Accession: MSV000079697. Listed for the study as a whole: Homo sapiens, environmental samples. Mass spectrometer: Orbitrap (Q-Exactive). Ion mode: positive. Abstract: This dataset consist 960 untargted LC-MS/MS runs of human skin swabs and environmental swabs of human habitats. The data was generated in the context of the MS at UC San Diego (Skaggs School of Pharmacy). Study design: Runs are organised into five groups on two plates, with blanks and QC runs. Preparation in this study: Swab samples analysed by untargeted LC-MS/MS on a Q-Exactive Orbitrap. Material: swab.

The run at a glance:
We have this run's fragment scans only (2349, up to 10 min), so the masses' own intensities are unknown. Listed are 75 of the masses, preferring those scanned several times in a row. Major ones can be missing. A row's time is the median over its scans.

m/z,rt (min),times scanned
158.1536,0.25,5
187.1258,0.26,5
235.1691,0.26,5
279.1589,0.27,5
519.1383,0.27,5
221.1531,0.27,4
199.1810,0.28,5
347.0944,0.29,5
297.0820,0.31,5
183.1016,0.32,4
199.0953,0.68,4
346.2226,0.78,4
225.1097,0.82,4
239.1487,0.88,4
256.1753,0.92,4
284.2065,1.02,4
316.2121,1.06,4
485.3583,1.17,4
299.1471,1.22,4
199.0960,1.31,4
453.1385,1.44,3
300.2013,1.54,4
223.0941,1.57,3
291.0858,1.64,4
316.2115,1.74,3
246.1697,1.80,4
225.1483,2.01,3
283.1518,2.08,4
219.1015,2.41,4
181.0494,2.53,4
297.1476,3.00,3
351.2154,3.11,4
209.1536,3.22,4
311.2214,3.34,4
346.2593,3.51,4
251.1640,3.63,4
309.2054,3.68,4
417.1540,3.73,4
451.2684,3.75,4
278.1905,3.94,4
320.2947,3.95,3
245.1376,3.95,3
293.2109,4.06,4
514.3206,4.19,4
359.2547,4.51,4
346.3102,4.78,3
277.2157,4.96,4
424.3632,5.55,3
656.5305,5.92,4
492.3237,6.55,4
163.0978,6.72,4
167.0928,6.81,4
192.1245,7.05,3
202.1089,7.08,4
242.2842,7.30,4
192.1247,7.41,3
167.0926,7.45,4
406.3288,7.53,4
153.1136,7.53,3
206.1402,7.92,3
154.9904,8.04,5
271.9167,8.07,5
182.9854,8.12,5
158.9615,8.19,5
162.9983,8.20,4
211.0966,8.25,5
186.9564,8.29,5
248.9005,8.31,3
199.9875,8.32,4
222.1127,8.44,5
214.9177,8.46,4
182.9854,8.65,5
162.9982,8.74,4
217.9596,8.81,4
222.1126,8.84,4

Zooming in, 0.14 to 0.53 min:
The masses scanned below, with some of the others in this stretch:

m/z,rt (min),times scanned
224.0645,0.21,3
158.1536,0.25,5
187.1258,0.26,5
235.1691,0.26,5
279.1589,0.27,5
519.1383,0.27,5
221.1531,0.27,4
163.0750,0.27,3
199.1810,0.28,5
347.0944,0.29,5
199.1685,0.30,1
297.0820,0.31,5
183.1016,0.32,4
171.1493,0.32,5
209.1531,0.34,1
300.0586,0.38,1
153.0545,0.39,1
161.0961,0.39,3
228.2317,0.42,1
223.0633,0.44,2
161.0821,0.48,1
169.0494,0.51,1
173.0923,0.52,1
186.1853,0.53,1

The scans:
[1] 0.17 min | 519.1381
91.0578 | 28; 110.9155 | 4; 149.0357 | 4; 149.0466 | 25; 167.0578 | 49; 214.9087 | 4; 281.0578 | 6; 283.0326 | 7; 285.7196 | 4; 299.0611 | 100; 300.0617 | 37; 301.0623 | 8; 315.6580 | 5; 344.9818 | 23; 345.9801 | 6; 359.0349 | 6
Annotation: Reads as siloxane background ion. (p = 0.95)

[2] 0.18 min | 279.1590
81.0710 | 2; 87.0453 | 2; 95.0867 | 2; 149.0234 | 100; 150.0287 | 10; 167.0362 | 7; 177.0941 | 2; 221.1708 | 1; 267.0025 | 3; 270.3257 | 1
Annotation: Tentatively Dibutyl phthalate, CCCCOC(=O)c1ccccc1C(=O)OCCCC or a related isomer (C16H22O4, [M+H]+). This scan alone may not settle the call. (p = 0.58).
Peaks:
149.0234 = C8H5O3+ (loss of C8H18O)

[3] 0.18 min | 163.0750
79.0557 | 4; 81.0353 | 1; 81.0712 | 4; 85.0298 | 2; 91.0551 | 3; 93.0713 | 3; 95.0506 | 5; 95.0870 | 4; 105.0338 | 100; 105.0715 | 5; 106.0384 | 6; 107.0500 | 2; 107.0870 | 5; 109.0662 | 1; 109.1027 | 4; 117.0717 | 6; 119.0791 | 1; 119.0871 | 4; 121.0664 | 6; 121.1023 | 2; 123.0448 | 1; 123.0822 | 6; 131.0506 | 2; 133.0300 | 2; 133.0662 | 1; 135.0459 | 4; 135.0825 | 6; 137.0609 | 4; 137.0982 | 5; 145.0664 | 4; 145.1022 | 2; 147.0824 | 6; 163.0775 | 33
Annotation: Composition C10H11O2+; not identified further. This scan alone may not settle the call. (p = 0.97).
Peaks:
105.0338 = C7H5O+ (loss of C3H6O)
163.0775 = C10H11O2+ (precursor)
Ranked candidates for C10H10O2 [M+H]+:
Benzoylacetone, CC(=O)CC(=O)c1ccccc1 (24%)
Allyl benzoate, C=CCOC(=O)c1ccccc1 (6%)
none of these (70%)

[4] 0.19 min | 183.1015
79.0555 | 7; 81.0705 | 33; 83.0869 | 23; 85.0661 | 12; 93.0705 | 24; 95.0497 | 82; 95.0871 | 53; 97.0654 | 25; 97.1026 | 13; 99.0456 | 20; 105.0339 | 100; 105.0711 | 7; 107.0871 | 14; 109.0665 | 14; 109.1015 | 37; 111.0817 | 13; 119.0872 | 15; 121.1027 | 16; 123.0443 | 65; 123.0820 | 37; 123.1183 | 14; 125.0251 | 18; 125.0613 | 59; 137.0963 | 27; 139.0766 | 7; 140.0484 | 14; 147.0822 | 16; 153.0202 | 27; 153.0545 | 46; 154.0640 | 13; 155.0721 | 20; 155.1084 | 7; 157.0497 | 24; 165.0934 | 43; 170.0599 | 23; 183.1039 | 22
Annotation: Likely formula C10H14O3 ([M+H]+, ion C10H15O3+).

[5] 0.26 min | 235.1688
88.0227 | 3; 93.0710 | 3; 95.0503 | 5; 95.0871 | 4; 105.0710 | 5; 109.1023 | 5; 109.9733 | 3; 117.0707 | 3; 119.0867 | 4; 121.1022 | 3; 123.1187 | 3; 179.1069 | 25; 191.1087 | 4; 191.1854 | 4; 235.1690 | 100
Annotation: Likely 3,5-Ditert-butyl-4-hydroxybenzaldehyde, CC(C)(C)c1cc(C=O)cc(C(C)(C)C)c1O (C15H22O2, [M+H]+). (p = 0.82).
Peaks:
109.1023 = C8H13+ (loss of C7H10O2)
117.0707 = C9H9+ (loss of C6H14O2)
121.1022 = C9H13+ (loss of C6H10O2)
179.1069 = C11H15O2+ (piece *c1cc(C=O)cc(C(C)(C)C)c1O)
235.1690 = C15H23O2+ (precursor)
Ranked candidates for C15H22O2 [M+H]+:
3,5-Ditert-butyl-4-hydroxybenzaldehyde, CC(C)(C)c1cc(C=O)cc(C(C)(C)C)c1O (82%)
none of these (18%)

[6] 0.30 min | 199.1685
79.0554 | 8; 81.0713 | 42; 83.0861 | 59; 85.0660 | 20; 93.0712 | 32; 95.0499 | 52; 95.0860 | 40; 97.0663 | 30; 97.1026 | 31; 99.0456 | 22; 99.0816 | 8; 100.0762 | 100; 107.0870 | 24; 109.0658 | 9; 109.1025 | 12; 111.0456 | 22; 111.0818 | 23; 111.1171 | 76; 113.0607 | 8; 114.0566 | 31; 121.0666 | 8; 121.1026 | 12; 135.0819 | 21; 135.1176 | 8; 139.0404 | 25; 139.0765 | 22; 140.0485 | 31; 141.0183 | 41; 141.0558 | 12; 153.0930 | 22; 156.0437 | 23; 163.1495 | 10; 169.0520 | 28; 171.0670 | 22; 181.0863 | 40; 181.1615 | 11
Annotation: Composition C12H23O2+; not identified further.

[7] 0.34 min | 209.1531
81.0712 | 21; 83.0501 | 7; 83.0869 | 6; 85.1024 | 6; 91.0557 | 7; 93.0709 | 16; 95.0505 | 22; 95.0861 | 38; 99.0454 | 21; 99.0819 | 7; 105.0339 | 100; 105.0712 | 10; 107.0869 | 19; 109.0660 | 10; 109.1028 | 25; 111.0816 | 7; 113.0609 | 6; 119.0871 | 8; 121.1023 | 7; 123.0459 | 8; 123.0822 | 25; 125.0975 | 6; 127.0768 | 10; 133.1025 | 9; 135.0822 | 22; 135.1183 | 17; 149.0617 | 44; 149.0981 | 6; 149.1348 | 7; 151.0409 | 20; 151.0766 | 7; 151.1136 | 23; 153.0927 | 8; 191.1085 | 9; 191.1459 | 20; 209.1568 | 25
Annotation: Composition C13H21O2+; not identified further. This scan alone may not settle the call.

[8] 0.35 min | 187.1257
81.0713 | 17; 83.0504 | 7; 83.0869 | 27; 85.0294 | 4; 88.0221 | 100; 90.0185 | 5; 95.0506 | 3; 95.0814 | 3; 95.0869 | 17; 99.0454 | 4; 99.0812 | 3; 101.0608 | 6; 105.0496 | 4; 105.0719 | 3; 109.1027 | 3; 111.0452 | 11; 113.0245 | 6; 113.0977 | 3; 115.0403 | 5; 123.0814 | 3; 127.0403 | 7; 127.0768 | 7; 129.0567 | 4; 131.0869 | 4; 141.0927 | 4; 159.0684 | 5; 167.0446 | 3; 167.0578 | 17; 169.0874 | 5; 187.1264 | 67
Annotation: Likely formula C9H18N2S ([M+H]+, ion C9H19N2S+). This scan alone may not settle the call. (p = 0.86).
Peaks:
88.0221 = C3H6NS+ (loss of C6H13N)
187.1264 = C9H19N2S+ (precursor)
Ranked candidates for C9H18N2S [M+H]+:
3-cyclohexyl-1,1-dimethylthiourea, CN(C)C(=S)NC1CCCCC1 (12%)
none of these (88%)

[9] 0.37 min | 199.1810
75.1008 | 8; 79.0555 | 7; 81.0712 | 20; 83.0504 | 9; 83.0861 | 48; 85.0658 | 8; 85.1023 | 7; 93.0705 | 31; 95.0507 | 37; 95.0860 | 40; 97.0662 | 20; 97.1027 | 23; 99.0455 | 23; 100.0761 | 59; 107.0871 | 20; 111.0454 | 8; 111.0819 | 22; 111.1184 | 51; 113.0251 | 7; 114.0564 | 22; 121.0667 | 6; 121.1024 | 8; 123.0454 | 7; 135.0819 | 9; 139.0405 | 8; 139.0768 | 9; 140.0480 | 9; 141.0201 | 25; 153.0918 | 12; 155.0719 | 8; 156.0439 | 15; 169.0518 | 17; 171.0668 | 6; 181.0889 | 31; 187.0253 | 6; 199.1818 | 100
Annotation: Tentative composition C11H23N2O+. Another ion of the same compound would help confirm this.

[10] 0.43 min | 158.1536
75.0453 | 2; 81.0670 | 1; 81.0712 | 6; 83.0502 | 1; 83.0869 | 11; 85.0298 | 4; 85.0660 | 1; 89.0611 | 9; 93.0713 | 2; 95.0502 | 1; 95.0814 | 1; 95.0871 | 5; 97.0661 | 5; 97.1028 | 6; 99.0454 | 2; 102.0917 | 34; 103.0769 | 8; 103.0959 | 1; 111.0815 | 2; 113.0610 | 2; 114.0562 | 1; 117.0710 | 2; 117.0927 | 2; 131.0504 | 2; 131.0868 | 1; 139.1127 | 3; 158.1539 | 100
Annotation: Likely formula C9H19NO ([M+H]+, ion C9H20NO+).

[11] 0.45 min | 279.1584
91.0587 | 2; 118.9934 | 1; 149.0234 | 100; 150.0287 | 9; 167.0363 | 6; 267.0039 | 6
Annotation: Tentatively Dibutyl phthalate, CCCCOC(=O)c1ccccc1C(=O)OCCCC or a related isomer (C16H22O4, [M+H]+). (p = 0.58). Class: Benzene and substituted derivatives. This scan alone may not settle the call.
Peaks:
149.0234 = C8H5O3+ (loss of C8H18O)

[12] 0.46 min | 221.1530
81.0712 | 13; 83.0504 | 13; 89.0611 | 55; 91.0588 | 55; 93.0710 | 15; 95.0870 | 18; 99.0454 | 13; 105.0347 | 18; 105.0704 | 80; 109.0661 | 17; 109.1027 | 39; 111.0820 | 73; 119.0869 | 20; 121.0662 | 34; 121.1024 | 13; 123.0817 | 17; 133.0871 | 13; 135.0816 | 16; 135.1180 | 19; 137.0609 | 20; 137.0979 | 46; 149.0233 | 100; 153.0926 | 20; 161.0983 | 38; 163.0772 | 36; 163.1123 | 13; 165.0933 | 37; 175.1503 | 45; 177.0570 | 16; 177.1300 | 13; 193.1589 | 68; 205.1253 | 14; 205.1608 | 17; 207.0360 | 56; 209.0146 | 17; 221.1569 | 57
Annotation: The ion at 111.0820 would be the monomer if this is a proton-bound dimer. Neutral losses: CO to 193.1589. By mass alone: 163.1123 C11H15O+, 105.0704 C8H9+. No confident formula. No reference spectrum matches.

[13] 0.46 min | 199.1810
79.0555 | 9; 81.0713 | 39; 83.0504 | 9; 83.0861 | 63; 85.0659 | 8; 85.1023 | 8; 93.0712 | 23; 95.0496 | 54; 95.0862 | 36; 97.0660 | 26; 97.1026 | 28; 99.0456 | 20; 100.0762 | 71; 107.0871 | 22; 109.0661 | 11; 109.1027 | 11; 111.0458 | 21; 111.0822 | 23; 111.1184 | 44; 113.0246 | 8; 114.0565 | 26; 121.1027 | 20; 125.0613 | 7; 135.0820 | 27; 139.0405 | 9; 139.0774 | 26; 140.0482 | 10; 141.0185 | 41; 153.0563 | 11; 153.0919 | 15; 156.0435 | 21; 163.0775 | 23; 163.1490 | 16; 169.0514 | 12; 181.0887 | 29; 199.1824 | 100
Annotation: By mass alone: 100.0762 C5H10NO+, 95.0862 C7H11+, 83.0861 C6H11+. No confident formula. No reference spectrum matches.

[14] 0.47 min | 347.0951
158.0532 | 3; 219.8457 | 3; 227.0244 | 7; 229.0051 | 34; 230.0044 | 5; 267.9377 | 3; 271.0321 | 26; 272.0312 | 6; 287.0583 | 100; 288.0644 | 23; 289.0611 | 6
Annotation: Candidate ion formulas, none certain: C18H17ClFN2O2+, score 0.23. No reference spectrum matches.

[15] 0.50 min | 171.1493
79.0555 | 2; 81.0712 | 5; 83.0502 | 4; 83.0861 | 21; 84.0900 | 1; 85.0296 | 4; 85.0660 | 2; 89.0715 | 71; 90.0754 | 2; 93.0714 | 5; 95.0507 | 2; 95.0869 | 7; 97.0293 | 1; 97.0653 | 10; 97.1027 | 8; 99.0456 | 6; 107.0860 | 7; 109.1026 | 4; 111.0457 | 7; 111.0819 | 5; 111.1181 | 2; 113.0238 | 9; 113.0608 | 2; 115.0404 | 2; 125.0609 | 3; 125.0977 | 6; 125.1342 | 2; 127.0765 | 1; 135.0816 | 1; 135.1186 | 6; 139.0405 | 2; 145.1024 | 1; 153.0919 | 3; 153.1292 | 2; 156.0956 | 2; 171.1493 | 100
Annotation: Likely formula C9H18N2O ([M+H]+, ion C9H19N2O+). (p = 0.88).
Peaks:
83.0502 = C5H7O+ (loss of C4H12N2)
83.0861 = C6H11+ (loss of C3H8N2O)
89.0715 = C3H9N2O+ (loss of C6H10)
97.0653 = C6H9O+ (loss of C3H10N2)
107.0860 = C8H11+
171.1493 = C9H19N2O+ (precursor)
Ranked candidates for C9H18N2O [M+H]+:
3-Cyclohexyl-1,1-dimethylurea, CN(C)C(=O)NC1CCCCC1 (24%)
1-Cyclohexyl-3-ethylurea, CCNC(=O)NC1CCCCC1 (5%)
none of these (71%)

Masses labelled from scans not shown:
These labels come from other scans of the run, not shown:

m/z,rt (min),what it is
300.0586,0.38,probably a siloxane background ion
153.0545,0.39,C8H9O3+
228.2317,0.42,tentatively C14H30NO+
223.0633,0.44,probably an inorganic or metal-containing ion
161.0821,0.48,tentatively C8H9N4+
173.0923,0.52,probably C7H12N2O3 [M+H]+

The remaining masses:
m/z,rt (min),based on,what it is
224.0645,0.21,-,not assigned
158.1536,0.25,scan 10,probably C9H19NO [M+H]+
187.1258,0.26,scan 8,probably C9H18N2S [M+H]+
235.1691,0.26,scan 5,"likely 3,5-Ditert-butyl-4-hydroxybenzaldehyde, C15H22O2 [M+H]+, usually a lab contaminant"
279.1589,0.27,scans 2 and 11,"tentatively Dibutyl phthalate or an isomer, C16H22O4 [M+H]+, usually a lab contaminant"
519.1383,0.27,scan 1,probably a siloxane background ion
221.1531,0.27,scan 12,not assigned
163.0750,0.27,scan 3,probably C10H11O2+
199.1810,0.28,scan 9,tentatively C11H23N2O+
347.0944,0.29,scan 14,not assigned
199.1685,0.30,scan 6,probably C12H23O2+
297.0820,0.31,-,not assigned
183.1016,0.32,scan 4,probably C10H14O3 [M+H]+
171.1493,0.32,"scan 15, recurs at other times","probably C9H18N2O [M+H]+ (perhaps background, or a peak's tail)"
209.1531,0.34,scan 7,probably C13H21O2+
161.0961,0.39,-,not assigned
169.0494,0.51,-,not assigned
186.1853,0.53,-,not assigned